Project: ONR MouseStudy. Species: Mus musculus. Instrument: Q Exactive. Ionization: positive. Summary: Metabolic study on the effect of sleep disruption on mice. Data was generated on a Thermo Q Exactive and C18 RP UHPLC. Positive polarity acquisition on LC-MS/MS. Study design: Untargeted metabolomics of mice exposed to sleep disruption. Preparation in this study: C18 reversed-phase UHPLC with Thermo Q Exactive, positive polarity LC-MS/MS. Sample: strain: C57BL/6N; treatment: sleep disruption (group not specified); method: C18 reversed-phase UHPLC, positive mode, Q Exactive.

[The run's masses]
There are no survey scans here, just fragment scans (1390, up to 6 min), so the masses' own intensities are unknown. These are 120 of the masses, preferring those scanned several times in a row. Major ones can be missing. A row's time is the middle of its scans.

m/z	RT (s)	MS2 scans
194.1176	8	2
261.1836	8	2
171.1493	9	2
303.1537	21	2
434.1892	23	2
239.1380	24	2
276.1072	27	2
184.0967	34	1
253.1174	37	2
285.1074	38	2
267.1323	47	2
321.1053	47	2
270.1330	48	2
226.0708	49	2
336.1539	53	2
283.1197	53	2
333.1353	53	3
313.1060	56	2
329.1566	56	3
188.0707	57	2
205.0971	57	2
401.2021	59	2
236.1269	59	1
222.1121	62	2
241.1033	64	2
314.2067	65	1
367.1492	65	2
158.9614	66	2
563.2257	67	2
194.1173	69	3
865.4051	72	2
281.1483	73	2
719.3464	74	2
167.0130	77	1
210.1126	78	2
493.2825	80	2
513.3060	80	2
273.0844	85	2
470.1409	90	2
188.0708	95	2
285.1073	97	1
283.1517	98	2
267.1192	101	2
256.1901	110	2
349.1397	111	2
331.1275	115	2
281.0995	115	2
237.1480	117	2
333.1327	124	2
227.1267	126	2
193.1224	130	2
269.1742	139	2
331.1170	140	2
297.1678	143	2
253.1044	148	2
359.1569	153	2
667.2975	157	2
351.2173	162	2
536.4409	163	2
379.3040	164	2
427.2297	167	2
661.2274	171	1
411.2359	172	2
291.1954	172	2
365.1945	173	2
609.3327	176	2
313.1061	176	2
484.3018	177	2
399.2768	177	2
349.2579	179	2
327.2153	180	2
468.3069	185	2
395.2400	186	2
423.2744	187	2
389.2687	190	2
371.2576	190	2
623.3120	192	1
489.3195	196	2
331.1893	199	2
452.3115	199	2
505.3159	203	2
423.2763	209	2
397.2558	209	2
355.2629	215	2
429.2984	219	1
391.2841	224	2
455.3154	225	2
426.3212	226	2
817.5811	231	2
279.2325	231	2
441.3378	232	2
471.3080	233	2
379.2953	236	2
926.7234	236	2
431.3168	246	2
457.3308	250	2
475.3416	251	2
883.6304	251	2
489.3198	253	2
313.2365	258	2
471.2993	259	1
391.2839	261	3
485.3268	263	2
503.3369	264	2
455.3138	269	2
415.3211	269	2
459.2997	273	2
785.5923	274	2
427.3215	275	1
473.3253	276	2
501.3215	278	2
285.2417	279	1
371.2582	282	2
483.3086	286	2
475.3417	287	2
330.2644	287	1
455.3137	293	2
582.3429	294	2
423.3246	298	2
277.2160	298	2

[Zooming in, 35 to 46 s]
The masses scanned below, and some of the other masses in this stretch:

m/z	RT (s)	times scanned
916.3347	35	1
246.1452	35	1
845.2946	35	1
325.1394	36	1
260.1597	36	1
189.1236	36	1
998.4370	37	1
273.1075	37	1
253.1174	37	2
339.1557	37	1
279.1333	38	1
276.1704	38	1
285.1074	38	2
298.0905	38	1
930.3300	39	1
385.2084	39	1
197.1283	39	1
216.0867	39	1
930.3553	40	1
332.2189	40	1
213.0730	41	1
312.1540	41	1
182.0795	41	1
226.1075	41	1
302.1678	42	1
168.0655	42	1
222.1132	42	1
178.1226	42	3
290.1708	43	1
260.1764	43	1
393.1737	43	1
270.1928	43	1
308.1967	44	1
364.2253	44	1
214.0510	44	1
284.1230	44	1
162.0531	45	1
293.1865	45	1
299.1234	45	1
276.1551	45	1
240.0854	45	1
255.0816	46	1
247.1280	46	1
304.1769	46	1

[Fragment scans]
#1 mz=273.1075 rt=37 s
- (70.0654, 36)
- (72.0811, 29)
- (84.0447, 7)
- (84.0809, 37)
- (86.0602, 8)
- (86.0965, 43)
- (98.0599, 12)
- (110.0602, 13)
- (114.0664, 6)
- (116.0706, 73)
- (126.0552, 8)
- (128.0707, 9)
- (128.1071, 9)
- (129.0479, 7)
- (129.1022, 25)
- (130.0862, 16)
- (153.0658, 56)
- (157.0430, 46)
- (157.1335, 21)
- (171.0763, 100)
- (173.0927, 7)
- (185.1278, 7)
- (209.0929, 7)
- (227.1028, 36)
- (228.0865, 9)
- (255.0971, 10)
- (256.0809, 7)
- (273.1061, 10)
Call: Composition C11H17N2O6+; not identified further. Class: Carboxylic acids and derivatives.
Assigned peaks: 273.1061 precursor | 256.0809 C11H14NO6+ (loss of NH3) | 255.0971 C11H15N2O5+ (loss of H2O) | 228.0865 C10H14NO5+ (loss of CH3NO) | 227.1028 C10H15N2O4+ (loss of CH2O2) | 209.0929 C10H13N2O3+ (loss of CH2O2 + H2O) | 185.1278 C9H17N2O2+ (loss of C2O4) | 173.0927 C7H13N2O3+ | 171.0763 C7H11N2O3+ | 157.1335 C8H17N2O+ | 153.0658 C7H9N2O2+ | 130.0862 C6H12NO2+ | 129.1022 C6H13N2O+ | 128.1071 C7H14NO+ | 128.0707 C6H10NO2+ | 126.0552 C6H8NO2+ | 116.0706 C5H10NO2+ | 110.0602 C6H8NO+ | 98.0599 C5H8NO+ | 86.0965 C5H12N+ | 86.0602 C4H8NO+ | 84.0809 C5H10N+ | 84.0447 C4H6NO+ | 72.0811 C4H10N+ | 70.0654 C4H8N+

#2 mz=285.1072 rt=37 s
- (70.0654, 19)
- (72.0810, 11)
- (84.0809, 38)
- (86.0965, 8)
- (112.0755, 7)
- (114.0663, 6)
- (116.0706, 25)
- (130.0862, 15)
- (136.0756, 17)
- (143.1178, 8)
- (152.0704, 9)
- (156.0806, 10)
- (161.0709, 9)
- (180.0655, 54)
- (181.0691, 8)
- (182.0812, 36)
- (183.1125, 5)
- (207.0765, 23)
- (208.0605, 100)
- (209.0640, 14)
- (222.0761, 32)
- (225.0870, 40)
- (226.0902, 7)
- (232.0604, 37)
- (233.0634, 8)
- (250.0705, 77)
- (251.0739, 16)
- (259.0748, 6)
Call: Composition C12H17N2O6+; not identified further.
Assigned peaks: 250.0705 C12H12NO5+ (loss of H2O + NH3) | 232.0604 C12H10NO4+ (loss of 2 H2O + NH3) | 225.0870 C10H13N2O4+ (loss of C2H4O2) | 222.0761 C11H12NO4+ (loss of CH5NO2) | 208.0605 C10H10NO4+ (loss of C2H7NO2) | 207.0765 C10H11N2O3+ (loss of C2H6O3) | 183.1125 C9H15N2O2+ | 182.0812 C9H12NO3+ | 180.0655 C9H10NO3+ | 161.0709 C9H9N2O+ | 156.0806 C11H10N+ | 152.0704 C8H10NO2+ | 136.0756 C8H10NO+ | 130.0862 C6H12NO2+ | 116.0706 C5H10NO2+ | 112.0755 C6H10NO+ | 86.0965 C5H12N+ | 84.0809 C5H10N+ | 72.0810 C4H10N+ | 70.0654 C4H8N+

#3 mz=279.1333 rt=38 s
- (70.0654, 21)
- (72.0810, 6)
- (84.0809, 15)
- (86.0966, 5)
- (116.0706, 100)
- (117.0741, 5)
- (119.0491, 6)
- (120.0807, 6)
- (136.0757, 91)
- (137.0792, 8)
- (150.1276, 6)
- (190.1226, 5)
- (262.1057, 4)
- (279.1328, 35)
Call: C14H18N2O4, seen as [M+H]+. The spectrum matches tyrosyl-proline, NC(Cc1ccc(O)cc1)C(=O)N1CCCC1C(=O)O (MSI level 2). Class: Carboxylic acids and derivatives.
Assigned peaks: 279.1328 precursor | 136.0757 C8H10NO+ tyrosine immonium | 120.0807 C8H10N+ phenylalanine immonium | 119.0491 C8H7O+ | 116.0706 C5H10NO2+ from *N1CCCC1C(=O)O | 86.0966 C5H12N+ | 84.0809 C5H10N+ | 72.0810 C4H10N+ | 70.0654 C4H8N+ pyrrolinium (proline/pyrrolidine immonium)

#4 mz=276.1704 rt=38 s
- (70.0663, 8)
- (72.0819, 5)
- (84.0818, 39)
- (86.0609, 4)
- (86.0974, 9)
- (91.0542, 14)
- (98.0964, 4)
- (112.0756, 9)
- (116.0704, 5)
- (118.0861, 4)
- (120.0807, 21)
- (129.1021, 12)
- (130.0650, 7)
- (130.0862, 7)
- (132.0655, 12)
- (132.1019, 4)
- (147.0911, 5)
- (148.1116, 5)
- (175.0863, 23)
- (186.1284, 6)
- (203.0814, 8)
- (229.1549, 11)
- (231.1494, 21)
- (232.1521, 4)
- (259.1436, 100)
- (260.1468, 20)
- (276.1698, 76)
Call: Composition C15H22N3O2+; not identified further. Class: Carboxylic acids and derivatives.
Assigned peaks: 276.1698 precursor | 259.1436 C15H19N2O2+ (loss of NH3) | 231.1494 C14H19N2O+ (loss of CH3NO) | 203.0814 C11H11N2O2+ (loss of C4H11N) | 186.1284 C13H16N+ (loss of C2H6N2O2) | 175.0863 C10H11N2O+ | 148.1116 C10H14N+ | 147.0911 C9H11N2+ | 132.1019 C6H14NO2+ | 130.0862 C6H12NO2+ | 130.0650 C9H8N+ | 129.1021 C6H13N2O+ | 120.0807 C8H10N+ | 118.0861 C5H12NO2+ | 116.0704 C5H10NO2+ | 112.0756 C6H10NO+ | 98.0964 C6H12N+ | 91.0542 C7H7+ | 86.0974 C5H12N+ | 86.0609 C4H8NO+
Ranked candidates for C15H21N3O2 [M+H]+: 3-(4-aminobutyl)-6-benzylpiperazine-2,5-dione, NCCCCC1NC(=O)C(Cc2ccccc2)NC1=O 0.41 | something else 0.59

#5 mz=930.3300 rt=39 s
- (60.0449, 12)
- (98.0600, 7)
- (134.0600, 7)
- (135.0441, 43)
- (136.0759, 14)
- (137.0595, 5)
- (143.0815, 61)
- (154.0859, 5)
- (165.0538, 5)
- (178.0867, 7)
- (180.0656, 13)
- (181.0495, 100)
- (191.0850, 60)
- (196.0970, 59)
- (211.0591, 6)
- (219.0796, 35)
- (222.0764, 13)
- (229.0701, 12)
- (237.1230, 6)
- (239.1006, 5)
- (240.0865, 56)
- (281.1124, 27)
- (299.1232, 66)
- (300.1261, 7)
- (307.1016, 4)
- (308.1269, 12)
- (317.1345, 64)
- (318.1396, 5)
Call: Fragments with one fitting formula: 143.0815 C6H11N2O2+, 136.0759 C8H10NO+, 60.0449 C2H6NO+.

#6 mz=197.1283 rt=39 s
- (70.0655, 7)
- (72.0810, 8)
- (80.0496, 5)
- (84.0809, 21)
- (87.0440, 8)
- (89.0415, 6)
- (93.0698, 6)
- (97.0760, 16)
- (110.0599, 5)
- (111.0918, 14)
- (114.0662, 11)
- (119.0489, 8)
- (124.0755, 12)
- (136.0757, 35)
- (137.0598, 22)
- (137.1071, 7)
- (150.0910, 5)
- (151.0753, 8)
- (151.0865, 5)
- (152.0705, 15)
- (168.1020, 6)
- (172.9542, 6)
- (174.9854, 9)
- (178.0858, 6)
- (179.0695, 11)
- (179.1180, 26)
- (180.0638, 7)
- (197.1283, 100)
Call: Composition C10H17N2O2+; not identified further.
Assigned peaks: 197.1283 precursor | 179.1180 C10H15N2O+ (loss of H2O) | 168.1020 C9H14NO2+ (loss of CH3N) | 152.0705 C8H10NO2+ (loss of C2H7N) | 151.0865 C8H11N2O+ (loss of C2H6O) | 151.0753 C9H11O2+ (loss of CH6N2) | 150.0910 C9H12NO+ (loss of CH5NO) | 137.1071 C8H13N2+ (loss of C2H4O2) | 137.0598 C8H9O2+ (loss of C2H8N2) | 136.0757 C8H10NO+ (loss of C2H7NO) | 124.0755 C7H10NO+ (loss of C3H7NO) | 119.0489 C8H7O+ | 111.0918 C6H11N2+ (loss of C4H6O2) | 110.0599 C6H8NO+ (loss of C4H9NO) | 97.0760 C5H9N2+ | 93.0698 C7H9+ | 87.0440 C4H7O2+ | 84.0809 C5H10N+ | 80.0496 C5H6N+ | 72.0810 C4H10N+ | 70.0655 C4H8N+

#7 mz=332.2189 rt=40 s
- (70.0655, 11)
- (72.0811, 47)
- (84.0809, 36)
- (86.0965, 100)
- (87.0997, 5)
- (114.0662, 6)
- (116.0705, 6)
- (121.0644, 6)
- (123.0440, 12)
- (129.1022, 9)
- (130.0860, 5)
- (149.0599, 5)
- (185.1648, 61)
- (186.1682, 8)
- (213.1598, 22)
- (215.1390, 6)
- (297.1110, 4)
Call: C15H30N3O5+; most likely C15H29N3O5 as [M+H]+. No structure assigned.
Assigned peaks: 215.1390 C10H19N2O3+ | 213.1598 C11H21N2O2+ | 185.1648 C10H21N2O+ | 149.0599 C9H9O2+ | 130.0860 C6H12NO2+ | 129.1022 C6H13N2O+ | 123.0440 C7H7O2+ | 121.0644 C8H9O+ | 116.0705 C5H10NO2+ | 114.0662 C4H8N3O+ | 86.0965 C5H12N+ | 84.0809 C5H10N+ | 72.0811 C4H10N+ | 70.0655 C4H8N+
Ranked candidates for C15H29N3O5 [M+H]+: Leu-Val-Thr, CC(C)CC(N)C(=O)NC(C(=O)NC(C(=O)O)C(C)O)C(C)C 0.09 | Ile-Val-Thr, CCC(C)C(N)C(=O)NC(C(=O)NC(C(=O)O)C(C)O)C(C)C 0.03 | something else 0.88

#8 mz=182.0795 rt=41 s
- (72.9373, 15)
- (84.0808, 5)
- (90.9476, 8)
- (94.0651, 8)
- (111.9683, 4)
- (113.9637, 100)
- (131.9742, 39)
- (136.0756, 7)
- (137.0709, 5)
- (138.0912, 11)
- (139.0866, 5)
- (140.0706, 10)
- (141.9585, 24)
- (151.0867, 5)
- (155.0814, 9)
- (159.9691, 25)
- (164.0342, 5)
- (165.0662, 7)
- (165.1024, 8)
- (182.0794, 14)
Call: Fragments with one fitting formula: 94.0651 C6H8N+, 84.0808 C5H10N+.

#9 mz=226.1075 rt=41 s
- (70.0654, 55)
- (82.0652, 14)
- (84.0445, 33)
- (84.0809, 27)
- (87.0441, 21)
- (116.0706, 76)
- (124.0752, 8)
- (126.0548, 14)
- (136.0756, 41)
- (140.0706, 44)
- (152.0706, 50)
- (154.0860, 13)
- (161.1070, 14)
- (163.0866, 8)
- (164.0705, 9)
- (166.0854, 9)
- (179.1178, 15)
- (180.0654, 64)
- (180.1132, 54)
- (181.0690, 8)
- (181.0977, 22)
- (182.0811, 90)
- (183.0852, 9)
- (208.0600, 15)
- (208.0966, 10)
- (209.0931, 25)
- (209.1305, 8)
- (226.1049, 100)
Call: Losses from the precursor: H2O to 208.0966, C2H6O to 180.0654. Ranked ion formulas (unconfirmed): C11H16NO4+, score 0.85. Top candidate: [M+H]+ of C11H15NO4. Assuming C11H16NO4+: fragments: 208.0966 C11H14NO3+, 182.0811 C9H12NO3+, 180.0654 C9H10NO3+, 166.0854 C9H12NO2+, 164.0705 C9H10NO2+, 154.0860 C8H12NO2+, 152.0706 C8H10NO2+, 140.0706 C7H10NO2+, 136.0756 C8H10NO+, 126.0548 C6H8NO2+, 124.0752 C7H10NO+, 116.0706 C5H10NO2+, 87.0441 C4H7O2+, 84.0809 C5H10N+, 84.0445 C4H6NO+, 82.0652 C5H8N+, 70.0654 C4H8N+.

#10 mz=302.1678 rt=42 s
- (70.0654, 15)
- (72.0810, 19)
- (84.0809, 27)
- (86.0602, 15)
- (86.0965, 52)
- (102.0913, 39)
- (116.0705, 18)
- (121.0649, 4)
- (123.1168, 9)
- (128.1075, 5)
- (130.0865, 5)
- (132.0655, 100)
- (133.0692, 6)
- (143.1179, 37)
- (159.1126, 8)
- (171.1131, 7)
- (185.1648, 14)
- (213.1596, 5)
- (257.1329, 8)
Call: Fragments with one fitting formula: 132.0655 C5H10NO3+, 130.0865 C6H12NO2+, 128.1075 C7H14NO+, 123.1168 C9H15+, 116.0705 C5H10NO2+, 86.0965 C5H12N+, 86.0602 C4H8NO+, 84.0809 C5H10N+, 72.0810 C4H10N+, 70.0654 C4H8N+.

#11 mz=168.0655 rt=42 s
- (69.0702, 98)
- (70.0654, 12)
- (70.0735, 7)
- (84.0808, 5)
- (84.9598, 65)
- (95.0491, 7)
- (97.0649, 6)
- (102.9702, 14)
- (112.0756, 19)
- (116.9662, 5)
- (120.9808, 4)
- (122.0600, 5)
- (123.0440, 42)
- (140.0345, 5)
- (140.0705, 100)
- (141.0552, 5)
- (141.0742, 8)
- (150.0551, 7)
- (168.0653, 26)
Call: Composition C8H10NO3+; not identified further.
Assigned peaks: 168.0653 precursor | 150.0551 C8H8NO2+ (loss of H2O) | 141.0552 C7H9O3+ (loss of HCN) | 140.0705 C7H10NO2+ (loss of CO) | 140.0345 C6H6NO3+ (loss of C2H4) | 123.0440 C7H7O2+ (loss of CH3NO) | 122.0600 C7H8NO+ (loss of CH2O2) | 112.0756 C6H10NO+ (loss of C2O2) | 97.0649 C6H9O+ (loss of C2HNO2) | 95.0491 C6H7O+ (loss of C2H3NO2) | 84.0808 C5H10N+ (loss of C3O3) | 70.0654 C4H8N+ (loss of C4H2O3) | 69.0702 C5H9+ (loss of C3HNO3)

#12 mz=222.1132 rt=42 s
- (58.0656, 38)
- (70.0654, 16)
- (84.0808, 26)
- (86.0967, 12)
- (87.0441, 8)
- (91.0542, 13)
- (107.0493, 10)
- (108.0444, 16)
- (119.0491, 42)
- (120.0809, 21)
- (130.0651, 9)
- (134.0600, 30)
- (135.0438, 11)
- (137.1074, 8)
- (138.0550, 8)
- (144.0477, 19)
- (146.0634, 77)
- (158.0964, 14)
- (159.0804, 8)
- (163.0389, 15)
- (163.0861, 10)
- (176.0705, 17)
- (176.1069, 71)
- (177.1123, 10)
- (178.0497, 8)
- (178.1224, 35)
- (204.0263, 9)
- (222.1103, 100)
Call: Losses from the precursor: CO2 to 178.1224, CH2O2 to 176.1069, C2H6O to 176.0705, C3H9N to 163.0389. Fragments with one fitting formula: 158.0964 C11H12N+, 130.0651 C9H8N+, 120.0809 C8H10N+, 107.0493 C7H7O+, 91.0542 C7H7+, 87.0441 C4H7O2+, 86.0967 C5H12N+, 84.0808 C5H10N+, 70.0654 C4H8N+, 58.0656 C3H8N+.

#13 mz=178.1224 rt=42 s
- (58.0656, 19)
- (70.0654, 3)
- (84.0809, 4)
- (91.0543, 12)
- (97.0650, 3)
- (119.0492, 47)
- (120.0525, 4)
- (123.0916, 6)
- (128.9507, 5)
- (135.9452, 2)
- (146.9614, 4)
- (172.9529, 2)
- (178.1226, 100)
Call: Composition C11H16NO+; not identified further.
Assigned peaks: 178.1226 precursor | 119.0492 C8H7O+ (loss of C3H9N) | 97.0650 C6H9O+ (loss of C5H7N) | 91.0543 C7H7+ (loss of C4H9NO) | 84.0809 C5H10N+ (loss of C6H6O) | 70.0654 C4H8N+ | 58.0656 C3H8N+
Ranked candidates for C11H16NO [M]+: (3-formylphenyl)methyl-trimethylazanium, C[N+](C)(C)Cc1cccc(C=O)c1 0.17 | (2-formylphenyl)methyl-trimethylazanium, C[N+](C)(C)Cc1ccccc1C=O 0.17 | trimethyl(phenacyl)azanium, C[N+](C)(C)CC(=O)c1ccccc1 0.16 | (4-formylphenyl)methyl-trimethylazanium, C[N+](C)(C)Cc1ccc(C=O)cc1 0.04 | something else 0.46

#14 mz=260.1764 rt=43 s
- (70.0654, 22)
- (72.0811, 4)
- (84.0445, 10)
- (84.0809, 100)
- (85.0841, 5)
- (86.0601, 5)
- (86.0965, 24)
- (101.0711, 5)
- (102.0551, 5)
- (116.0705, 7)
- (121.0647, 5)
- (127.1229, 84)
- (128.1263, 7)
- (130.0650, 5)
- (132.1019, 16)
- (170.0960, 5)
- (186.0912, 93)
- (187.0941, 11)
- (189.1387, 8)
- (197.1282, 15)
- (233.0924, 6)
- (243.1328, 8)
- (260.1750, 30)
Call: Fragments with one fitting formula: 130.0650 C9H8N+, 127.1229 C7H15N2+, 101.0711 C4H9N2O+, 86.0965 C5H12N+, 84.0809 C5H10N+, 84.0445 C4H6NO+, 70.0654 C4H8N+.

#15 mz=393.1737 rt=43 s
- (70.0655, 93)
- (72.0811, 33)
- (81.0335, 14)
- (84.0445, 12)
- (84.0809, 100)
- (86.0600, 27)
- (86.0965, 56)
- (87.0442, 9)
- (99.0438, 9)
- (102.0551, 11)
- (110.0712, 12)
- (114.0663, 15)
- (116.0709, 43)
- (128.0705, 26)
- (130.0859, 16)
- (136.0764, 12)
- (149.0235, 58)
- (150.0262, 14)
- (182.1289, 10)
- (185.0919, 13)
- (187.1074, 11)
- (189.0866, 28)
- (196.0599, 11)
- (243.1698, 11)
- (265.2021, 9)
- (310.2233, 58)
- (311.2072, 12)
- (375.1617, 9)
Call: Fragments with one fitting formula: 136.0764 C8H10NO+, 116.0709 C5H10NO2+, 110.0712 C5H8N3+, 102.0551 C4H8NO2+, 87.0442 C4H7O2+, 86.0965 C5H12N+, 86.0600 C4H8NO+, 84.0809 C5H10N+, 84.0445 C4H6NO+, 72.0811 C4H10N+, 70.0655 C4H8N+.

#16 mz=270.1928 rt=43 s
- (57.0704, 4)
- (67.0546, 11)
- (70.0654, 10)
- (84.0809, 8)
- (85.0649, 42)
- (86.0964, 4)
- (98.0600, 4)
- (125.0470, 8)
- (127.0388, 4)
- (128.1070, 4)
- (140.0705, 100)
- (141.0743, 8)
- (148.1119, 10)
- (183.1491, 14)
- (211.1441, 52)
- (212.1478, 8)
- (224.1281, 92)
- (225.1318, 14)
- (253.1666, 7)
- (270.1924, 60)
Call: Tentatively cyclo(L-Leu-Arg), CC(C)CC1NC(=O)C(CCCNC(=N)N)NC1=O or a related isomer (C12H23N5O2, [M+H]+). Class: Carboxylic acids and derivatives.
Assigned peaks: 270.1924 precursor | 253.1666 C12H21N4O2+ (loss of NH3) | 211.1441 C11H19N2O2+ (loss of CH5N3) | 183.1491 C10H19N2O+ (loss of C2H5N3O) | 148.1119 C10H14N+ | 140.0705 C7H10NO2+ | 128.1070 C7H14NO+ | 98.0600 C5H8NO+ | 86.0964 C5H12N+ | 85.0649 C5H9O+ | 84.0809 C5H10N+ | 70.0654 C4H8N+ | 67.0546 C5H7+ | 57.0704 C4H9+
Ranked candidates for C12H23N5O2 [M+H]+: cyclo(L-Leu-Arg), CC(C)CC1NC(=O)C(CCCNC(=N)N)NC1=O 0.41 | CCC(C)C1NC(=O)C(CCCNC(=N)N)NC1=O (in silico) 0.05 | something else 0.54

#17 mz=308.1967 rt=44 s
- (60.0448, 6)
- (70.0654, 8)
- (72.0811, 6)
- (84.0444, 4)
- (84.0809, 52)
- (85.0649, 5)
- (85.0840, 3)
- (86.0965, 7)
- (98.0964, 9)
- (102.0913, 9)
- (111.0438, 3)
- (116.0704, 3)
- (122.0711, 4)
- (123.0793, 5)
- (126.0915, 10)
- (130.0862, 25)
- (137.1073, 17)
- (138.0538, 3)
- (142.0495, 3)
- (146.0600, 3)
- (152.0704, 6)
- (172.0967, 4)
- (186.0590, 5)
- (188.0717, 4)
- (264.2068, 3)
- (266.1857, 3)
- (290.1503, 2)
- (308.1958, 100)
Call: Tentative composition C16H26N3O3+.
Assigned peaks: 308.1958 precursor | 266.1857 C14H24N3O2+ (loss of C2H2O) | 264.2068 C15H26N3O+ (loss of CO2) | 172.0967 C8H14NO3+ | 152.0704 C8H10NO2+ | 146.0600 C9H8NO+ | 142.0495 C6H8NO3+ | 137.1073 C8H13N2+ | 130.0862 C6H12NO2+ | 126.0915 C7H12NO+ | 122.0711 C6H8N3+ | 116.0704 C5H10NO2+ | 111.0438 C6H7O2+ | 102.0913 C5H12NO+ | 98.0964 C6H12N+ | 86.0965 C5H12N+ | 85.0649 C5H9O+ | 84.0809 C5H10N+ | 84.0444 C4H6NO+ | 72.0811 C4H10N+ | 70.0654 C4H8N+ | 60.0448 C2H6NO+

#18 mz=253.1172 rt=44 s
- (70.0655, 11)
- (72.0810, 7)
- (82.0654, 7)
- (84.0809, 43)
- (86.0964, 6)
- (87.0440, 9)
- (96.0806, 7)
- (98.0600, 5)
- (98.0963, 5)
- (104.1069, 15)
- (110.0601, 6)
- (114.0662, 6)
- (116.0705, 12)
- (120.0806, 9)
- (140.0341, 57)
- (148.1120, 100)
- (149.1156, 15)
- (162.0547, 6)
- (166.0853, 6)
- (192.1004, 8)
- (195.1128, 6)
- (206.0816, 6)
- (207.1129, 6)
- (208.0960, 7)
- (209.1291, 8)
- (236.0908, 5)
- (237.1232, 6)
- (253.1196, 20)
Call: Tentative composition C12H17N2O4+. A better scan would help confirm this.
Assigned peaks: 253.1196 precursor | 236.0908 C12H14NO4+ (loss of NH3) | 209.1291 C11H17N2O2+ (loss of CO2) | 208.0960 C11H14NO3+ (loss of CH3NO) | 207.1129 C11H15N2O2+ (loss of CH2O2) | 206.0816 C11H12NO3+ (loss of CH5NO) | 195.1128 C10H15N2O2+ (loss of C2H2O2) | 166.0853 C9H12NO2+ (loss of C3H5NO2) | 162.0547 C9H8NO2+ (loss of C3H9NO2) | 148.1120 C10H14N+ | 140.0341 C6H6NO3+ | 120.0806 C8H10N+ | 116.0705 C5H10NO2+ | 110.0601 C6H8NO+ | 98.0963 C6H12N+ | 98.0600 C5H8NO+ | 96.0806 C6H10N+ | 87.0440 C4H7O2+ | 86.0964 C5H12N+ | 84.0809 C5H10N+ | 82.0654 C5H8N+ | 72.0810 C4H10N+ | 70.0655 C4H8N+

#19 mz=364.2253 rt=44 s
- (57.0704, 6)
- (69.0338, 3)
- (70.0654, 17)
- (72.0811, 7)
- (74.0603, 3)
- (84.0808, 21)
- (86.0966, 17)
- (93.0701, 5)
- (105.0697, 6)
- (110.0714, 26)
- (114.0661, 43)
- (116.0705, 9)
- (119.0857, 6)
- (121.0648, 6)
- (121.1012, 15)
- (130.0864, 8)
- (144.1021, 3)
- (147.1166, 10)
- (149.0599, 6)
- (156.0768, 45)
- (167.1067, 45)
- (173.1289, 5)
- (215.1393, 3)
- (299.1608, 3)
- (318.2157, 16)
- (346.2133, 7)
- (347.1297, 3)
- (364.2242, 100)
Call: Fragments with one fitting formula: 147.1166 C11H15+, 144.1021 C7H14NO2+, 130.0864 C6H12NO2+, 119.0857 C9H11+, 116.0705 C5H10NO2+, 114.0661 C4H8N3O+, 105.0697 C8H9+, 93.0701 C7H9+, 86.0966 C5H12N+, 84.0808 C5H10N+, 74.0603 C3H8NO+, 72.0811 C4H10N+, 70.0654 C4H8N+, 69.0338 C4H5O+, 57.0704 C4H9+.

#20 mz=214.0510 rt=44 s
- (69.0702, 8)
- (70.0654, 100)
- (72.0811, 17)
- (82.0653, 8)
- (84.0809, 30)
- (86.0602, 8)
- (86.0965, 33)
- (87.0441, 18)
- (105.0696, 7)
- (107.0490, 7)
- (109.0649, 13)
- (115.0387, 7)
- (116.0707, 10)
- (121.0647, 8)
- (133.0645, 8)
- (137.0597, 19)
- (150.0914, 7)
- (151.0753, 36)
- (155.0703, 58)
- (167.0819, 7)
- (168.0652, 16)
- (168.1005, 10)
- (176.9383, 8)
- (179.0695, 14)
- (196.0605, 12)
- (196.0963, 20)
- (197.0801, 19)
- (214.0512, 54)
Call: Tentatively 3-(2-acetamidoethylsulfanyl)propanoic acid, CC(=O)NCCSCCC(=O)O (C7H13NO3S, [M+Na]+). This ion alone may not settle the call.
Assigned peaks: 214.0512 precursor | 116.0707 C5H10NO2+ (loss of C2H3NaOS) | 115.0387 C5H7O3+ (loss of C2H6NNaS) | 109.0649 C7H9O+ | 107.0490 C7H7O+ | 87.0441 C4H7O2+ | 86.0965 C5H12N+ | 86.0602 C4H8NO+ | 84.0809 C5H10N+ | 82.0653 C5H8N+ | 72.0811 C4H10N+ | 70.0654 C4H8N+ | 69.0702 C5H9+

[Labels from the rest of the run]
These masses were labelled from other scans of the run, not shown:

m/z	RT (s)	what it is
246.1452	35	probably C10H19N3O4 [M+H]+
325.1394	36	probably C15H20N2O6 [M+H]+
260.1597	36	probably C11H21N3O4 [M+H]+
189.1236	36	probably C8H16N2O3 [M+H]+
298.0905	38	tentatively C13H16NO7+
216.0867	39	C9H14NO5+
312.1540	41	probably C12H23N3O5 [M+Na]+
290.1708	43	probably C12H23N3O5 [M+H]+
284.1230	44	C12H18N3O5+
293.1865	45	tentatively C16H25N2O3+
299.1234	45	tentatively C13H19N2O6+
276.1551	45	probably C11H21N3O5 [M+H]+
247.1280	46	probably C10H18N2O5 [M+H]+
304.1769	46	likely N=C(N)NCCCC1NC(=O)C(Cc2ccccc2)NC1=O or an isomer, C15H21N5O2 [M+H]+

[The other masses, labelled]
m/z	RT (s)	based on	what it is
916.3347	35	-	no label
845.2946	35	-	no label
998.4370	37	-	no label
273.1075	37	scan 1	C11H17N2O6+
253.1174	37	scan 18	tentatively C12H17N2O4+
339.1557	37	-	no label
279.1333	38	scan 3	putatively tyrosyl-proline, C14H18N2O4 [M+H]+
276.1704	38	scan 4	C15H22N3O2+
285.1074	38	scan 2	C12H17N2O6+
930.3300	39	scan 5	no label
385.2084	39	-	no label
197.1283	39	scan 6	C10H17N2O2+
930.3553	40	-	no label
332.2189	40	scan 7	probably C15H29N3O5 [M+H]+
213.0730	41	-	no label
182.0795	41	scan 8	no label
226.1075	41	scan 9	no label
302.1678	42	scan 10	no label
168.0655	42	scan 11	C8H10NO3+
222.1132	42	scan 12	no label
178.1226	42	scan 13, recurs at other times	C11H16NO+ (perhaps background, or a peak's tail)
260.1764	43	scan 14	no label
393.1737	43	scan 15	no label
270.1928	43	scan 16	tentatively cyclo(L-Leu-Arg) or an isomer, C12H23N5O2 [M+H]+
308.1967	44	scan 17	tentatively C16H26N3O3+
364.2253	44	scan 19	no label
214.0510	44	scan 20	tentatively 3-(2-acetamidoethylsulfanyl)propanoic acid, C7H13NO3S [M+Na]+
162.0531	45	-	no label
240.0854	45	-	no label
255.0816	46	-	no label